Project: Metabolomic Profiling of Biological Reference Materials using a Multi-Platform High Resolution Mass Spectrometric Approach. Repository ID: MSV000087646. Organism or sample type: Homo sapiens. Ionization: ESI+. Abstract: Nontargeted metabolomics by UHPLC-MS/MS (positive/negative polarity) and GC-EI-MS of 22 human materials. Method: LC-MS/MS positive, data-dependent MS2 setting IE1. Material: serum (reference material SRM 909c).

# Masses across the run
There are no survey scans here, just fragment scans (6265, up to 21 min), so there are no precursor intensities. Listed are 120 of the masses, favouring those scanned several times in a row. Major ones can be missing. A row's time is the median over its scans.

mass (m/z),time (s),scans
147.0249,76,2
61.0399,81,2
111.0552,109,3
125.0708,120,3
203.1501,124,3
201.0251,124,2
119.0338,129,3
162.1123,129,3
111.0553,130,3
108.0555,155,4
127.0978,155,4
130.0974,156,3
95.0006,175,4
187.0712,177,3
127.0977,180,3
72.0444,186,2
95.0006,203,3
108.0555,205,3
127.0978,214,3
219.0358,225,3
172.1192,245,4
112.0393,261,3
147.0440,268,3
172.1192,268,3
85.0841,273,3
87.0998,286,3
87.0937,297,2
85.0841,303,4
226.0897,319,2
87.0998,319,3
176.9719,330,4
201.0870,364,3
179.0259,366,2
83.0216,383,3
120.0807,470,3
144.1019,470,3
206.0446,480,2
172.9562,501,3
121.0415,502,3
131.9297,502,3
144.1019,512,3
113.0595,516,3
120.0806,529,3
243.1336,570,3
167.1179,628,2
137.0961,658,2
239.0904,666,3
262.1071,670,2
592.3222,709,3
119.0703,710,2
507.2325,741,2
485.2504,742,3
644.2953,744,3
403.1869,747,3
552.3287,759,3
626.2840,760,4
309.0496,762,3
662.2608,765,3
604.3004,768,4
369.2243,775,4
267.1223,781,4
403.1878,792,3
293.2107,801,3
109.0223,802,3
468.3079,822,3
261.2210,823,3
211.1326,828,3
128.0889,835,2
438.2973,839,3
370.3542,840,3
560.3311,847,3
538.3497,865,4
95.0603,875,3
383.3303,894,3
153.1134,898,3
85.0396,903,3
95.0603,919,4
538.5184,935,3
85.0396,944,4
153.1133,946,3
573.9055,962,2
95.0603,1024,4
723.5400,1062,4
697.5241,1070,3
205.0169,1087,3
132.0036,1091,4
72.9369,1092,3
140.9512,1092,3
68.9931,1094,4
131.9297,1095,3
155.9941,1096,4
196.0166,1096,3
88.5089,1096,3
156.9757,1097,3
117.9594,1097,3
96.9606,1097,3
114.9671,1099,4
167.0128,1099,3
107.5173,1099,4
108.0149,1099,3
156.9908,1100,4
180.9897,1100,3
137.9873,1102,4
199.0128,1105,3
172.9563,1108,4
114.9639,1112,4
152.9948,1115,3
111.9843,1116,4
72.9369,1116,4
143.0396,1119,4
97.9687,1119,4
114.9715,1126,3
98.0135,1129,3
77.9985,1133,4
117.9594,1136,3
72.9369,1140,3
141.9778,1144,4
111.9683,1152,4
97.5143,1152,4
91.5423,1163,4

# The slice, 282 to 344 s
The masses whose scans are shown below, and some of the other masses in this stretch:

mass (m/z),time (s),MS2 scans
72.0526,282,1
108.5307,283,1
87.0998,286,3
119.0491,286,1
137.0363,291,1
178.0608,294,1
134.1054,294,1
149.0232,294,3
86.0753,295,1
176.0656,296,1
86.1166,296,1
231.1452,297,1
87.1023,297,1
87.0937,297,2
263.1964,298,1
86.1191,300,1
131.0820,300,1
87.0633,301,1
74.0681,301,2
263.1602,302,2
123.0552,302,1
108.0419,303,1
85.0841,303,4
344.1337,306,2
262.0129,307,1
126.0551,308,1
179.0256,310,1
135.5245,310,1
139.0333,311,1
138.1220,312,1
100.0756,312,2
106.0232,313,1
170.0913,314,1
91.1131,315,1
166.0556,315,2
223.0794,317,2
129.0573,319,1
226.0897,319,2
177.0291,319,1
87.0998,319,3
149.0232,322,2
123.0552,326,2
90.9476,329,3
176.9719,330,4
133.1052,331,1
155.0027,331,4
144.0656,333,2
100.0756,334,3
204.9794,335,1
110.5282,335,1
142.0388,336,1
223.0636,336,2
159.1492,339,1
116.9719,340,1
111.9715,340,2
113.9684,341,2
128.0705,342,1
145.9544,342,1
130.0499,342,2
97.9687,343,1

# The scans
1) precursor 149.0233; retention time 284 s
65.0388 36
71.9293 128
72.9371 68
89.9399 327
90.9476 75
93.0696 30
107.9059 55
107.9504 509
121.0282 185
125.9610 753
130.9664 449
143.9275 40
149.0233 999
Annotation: Reads as inorganic or metal-containing ion.

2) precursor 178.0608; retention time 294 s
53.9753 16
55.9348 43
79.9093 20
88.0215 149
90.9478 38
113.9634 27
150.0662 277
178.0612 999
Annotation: Composition C8H8N3O2+; not identified further.

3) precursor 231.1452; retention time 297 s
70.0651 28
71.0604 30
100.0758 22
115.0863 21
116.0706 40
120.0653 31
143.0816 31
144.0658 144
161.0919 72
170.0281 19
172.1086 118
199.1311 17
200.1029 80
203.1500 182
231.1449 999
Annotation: C9H19N4O3+; most likely C9H18N4O3 as [M+H]+. No structure assigned. Class: Carboxylic acids and derivatives.
Chance of each structure for C9H18N4O3 [M+H]+:
  16% CN=C(NC)NCCCC(NC=O)C(=O)O (in silico)
  84% none of these

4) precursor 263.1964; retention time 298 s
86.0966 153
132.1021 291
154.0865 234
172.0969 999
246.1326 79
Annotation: C12H27N2O4+; most likely C12H26N2O4 as [M+H]+. No structure assigned.

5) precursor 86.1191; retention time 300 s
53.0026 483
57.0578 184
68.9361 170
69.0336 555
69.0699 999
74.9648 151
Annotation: Unknown.

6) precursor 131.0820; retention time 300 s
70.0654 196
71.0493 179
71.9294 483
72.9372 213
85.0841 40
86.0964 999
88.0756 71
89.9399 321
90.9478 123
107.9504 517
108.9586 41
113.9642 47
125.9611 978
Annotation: Low-mass fragments fit 88.0756 C4H10NO+, 71.0493 C4H7O+, 70.0654 C4H8N+.

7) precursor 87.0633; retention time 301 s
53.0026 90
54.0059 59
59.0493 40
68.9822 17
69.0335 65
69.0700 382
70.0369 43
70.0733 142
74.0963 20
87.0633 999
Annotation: Composition C4H8NO+; not identified further. The selected precursor is its M+1 isotope peak.

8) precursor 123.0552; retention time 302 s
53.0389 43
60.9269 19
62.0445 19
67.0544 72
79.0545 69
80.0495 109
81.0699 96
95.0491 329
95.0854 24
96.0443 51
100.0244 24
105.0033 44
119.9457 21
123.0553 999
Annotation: Composition C6H7N2O+; not identified further.

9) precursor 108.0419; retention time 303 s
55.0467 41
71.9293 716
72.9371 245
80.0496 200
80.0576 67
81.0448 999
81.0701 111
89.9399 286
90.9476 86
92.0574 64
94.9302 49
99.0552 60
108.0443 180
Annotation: Composition C4H7NNaO+; not identified further. This ion alone may not settle the call. Some main peaks are unassigned, so the spectrum may be mixed.

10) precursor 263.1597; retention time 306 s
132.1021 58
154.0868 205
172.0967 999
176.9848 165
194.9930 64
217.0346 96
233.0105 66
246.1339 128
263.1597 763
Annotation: Composition C11H23N2O5+; not identified further.
Chance of each structure for C11H19NO5 [M+NH4]+:
  13% 2-(4-carboxybutanoylamino)-4-methylpentanoic acid, CC(C)CC(NC(=O)CCCC(=O)O)C(=O)O
  6% 2-(4-carboxybutanoylamino)-3-methylpentanoic acid, CCC(C)C(NC(=O)CCCC(=O)O)C(=O)O
  81% none of these

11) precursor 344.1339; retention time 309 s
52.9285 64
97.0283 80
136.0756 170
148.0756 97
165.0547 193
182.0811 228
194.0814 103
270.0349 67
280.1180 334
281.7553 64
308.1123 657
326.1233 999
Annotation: C15H22NO8+; most likely C15H21NO8 as [M+H]+. No structure assigned. Class: Carboxylic acids and derivatives.
Chance of each structure for C15H21NO8 [M+H]+:
  15% N-(1-deoxy-fructopyranos-1-yl)-tyrosine betaine, O=C(O)C(Cc1ccc(O)cc1)NCC1(O)OCC(O)C(O)C1O
  11% N-Fructosyl tyrosine, O=C(O)C(Cc1ccc(O)cc1)NCC1(O)OC(CO)C(O)C1O
  3% O=C(O)C(Cc1ccc(O)cc1)NCC(=O)C(O)C(O)C(O)CO
  71% none of these

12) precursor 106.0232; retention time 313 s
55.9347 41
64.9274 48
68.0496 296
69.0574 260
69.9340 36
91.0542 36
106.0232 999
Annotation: No confident match or formula.

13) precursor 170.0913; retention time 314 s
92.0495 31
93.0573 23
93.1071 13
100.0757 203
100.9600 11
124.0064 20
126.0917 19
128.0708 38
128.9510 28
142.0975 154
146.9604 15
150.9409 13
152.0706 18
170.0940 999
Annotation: Precursor loses CO to 142.0975. Low-mass fragments fit 142.0975 C6H12N3O+, 128.0708 C6H10NO2+, 126.0917 C7H12NO+, 100.0757 C5H10NO+, 92.0495 C6H6N+.

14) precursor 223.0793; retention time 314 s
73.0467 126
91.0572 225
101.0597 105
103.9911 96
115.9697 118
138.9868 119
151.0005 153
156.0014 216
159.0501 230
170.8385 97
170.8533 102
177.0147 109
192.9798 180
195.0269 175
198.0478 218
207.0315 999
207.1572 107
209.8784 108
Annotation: Reads as siloxane background ion.

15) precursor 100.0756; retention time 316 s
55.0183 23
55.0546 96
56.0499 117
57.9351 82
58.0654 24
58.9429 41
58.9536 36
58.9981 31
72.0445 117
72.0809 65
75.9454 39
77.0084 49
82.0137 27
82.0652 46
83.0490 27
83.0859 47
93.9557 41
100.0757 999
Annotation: Composition C5H10NO+; not identified further.

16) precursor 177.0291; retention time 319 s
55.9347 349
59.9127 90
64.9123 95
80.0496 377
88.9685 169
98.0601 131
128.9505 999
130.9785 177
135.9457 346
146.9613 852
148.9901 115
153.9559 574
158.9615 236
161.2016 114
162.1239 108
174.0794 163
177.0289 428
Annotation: Reads as inorganic or metal-containing ion.

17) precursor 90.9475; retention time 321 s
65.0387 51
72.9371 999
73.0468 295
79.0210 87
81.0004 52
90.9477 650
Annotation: Precursor loses H2O to 72.9371.

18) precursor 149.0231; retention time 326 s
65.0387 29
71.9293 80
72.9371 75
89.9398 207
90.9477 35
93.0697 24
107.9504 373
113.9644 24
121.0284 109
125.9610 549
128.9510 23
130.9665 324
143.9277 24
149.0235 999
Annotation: Reads as inorganic or metal-containing ion.

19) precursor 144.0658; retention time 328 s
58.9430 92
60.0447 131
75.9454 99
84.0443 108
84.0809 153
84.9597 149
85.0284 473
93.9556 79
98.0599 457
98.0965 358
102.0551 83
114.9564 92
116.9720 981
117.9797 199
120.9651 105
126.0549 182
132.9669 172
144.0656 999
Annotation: Composition C6H10NO3+; not identified further.

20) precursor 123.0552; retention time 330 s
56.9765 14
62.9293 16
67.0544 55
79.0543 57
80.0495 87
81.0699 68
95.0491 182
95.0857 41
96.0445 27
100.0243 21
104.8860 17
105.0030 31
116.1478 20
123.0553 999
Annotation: Composition C6H7N2O+; not identified further.

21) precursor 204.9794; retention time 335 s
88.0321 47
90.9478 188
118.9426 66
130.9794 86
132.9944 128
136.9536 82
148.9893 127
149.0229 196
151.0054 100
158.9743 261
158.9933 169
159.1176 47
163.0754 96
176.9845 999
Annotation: Candidate ion formulas, none certain: C6H5O6S+ 0.18. Precursor loses CO to 176.9845, CH2O2 to 158.9743.

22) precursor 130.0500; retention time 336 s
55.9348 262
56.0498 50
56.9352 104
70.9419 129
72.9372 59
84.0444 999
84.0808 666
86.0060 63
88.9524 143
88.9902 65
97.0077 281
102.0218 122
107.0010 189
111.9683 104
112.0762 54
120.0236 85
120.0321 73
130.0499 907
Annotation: Composition C5H8NO3+; not identified further.

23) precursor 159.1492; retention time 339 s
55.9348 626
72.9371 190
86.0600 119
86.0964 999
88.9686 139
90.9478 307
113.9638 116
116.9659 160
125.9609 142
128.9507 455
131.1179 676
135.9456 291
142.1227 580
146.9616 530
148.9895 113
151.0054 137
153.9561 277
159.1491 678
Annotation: [M+H]+ of C8H18N2O, probably C3:0 Cadaverine, CCC(=O)NCCCCCN. Some main peaks are unassigned, so the spectrum may be mixed.

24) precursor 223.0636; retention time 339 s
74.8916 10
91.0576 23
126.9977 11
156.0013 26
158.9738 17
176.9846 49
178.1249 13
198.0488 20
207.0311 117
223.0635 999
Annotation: Reads as siloxane background ion. This scan alone may not settle the call.

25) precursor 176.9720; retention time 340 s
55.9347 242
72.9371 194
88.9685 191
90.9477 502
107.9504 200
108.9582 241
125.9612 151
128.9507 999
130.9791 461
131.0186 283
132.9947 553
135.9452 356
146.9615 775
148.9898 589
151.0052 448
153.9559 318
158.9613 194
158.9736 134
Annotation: Reads as inorganic or metal-containing ion.

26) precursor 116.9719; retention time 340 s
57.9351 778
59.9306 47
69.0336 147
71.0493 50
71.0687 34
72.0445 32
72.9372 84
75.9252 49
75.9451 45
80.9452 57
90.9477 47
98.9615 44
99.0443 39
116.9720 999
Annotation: Reads as inorganic or metal-containing ion.

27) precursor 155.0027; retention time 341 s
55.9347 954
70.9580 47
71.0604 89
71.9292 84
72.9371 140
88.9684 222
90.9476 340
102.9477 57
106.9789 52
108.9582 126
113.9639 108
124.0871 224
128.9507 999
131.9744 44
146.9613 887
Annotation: Reads as inorganic or metal-containing ion.

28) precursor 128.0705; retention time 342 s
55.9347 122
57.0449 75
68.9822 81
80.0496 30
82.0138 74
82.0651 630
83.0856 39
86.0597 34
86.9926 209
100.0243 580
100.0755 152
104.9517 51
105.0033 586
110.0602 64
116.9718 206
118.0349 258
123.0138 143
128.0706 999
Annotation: Ion formula probably C6H10NO2+.

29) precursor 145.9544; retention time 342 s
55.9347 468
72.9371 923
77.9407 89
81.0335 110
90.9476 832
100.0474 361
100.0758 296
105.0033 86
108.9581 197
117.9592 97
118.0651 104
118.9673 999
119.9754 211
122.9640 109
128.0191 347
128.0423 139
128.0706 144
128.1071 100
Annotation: Reads as inorganic or metal-containing ion.

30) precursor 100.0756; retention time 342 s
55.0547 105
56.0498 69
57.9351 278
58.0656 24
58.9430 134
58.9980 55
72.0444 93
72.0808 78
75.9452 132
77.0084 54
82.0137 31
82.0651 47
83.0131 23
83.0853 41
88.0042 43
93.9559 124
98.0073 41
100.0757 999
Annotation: Ion formula probably C5H10NO+.

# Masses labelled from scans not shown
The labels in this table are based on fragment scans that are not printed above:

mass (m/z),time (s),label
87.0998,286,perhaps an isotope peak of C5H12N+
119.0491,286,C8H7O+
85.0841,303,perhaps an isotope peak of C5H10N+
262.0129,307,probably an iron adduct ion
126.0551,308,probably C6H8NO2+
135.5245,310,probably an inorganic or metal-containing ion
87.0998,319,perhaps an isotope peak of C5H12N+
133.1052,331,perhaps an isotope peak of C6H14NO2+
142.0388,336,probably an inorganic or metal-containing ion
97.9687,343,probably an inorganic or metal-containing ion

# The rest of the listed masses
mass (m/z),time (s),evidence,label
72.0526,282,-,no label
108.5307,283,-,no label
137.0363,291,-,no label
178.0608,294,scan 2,C8H8N3O2+
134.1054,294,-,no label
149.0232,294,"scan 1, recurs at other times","probably an inorganic or metal-containing ion (perhaps background, or a peak's tail)"
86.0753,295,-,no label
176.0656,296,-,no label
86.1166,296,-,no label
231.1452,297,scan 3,probably C9H18N4O3 [M+H]+
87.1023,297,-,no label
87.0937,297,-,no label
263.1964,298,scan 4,probably C12H26N2O4 [M+H]+
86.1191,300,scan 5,no label
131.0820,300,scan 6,no label
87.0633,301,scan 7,perhaps an isotope peak of C4H8NO+
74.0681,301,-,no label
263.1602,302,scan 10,C11H23N2O5+
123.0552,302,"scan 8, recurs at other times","probably C6H7N2O+ (perhaps background, or a peak's tail)"
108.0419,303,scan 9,probably C4H7NNaO+ (the spectrum may be mixed)
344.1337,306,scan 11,probably C15H21NO8 [M+H]+
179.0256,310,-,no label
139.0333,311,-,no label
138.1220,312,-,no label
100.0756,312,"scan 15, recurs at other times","C5H10NO+ (perhaps background, or a peak's tail)"
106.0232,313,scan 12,no label
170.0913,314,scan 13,no label
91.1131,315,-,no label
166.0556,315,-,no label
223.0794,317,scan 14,probably a siloxane background ion
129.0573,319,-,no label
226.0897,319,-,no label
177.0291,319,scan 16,probably an inorganic or metal-containing ion
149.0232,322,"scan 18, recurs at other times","probably an inorganic or metal-containing ion (perhaps background, or a peak's tail)"
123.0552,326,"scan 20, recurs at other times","probably C6H7N2O+ (perhaps background, or a peak's tail)"
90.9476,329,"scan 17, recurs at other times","no label (perhaps background, or a peak's tail)"
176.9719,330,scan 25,probably an inorganic or metal-containing ion
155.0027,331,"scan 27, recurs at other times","probably an inorganic or metal-containing ion (perhaps background, or a peak's tail)"
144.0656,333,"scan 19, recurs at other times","probably C6H10NO3+ (perhaps background, or a peak's tail)"
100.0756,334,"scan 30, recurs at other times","tentatively C5H10NO+ (perhaps background, or a peak's tail)"
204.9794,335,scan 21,no label
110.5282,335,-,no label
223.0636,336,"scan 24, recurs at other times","probably a siloxane background ion (perhaps background, or a peak's tail)"
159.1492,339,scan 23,"likely C3:0 Cadaverine, C8H18N2O [M+H]+ (the spectrum may be mixed)"
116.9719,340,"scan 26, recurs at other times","probably an inorganic or metal-containing ion (perhaps background, or a peak's tail)"
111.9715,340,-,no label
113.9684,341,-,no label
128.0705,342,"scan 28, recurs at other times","tentatively C6H10NO2+ (perhaps background, or a peak's tail)"
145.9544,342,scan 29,probably an inorganic or metal-containing ion
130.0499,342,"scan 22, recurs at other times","probably C5H8NO3+ (perhaps background, or a peak's tail)"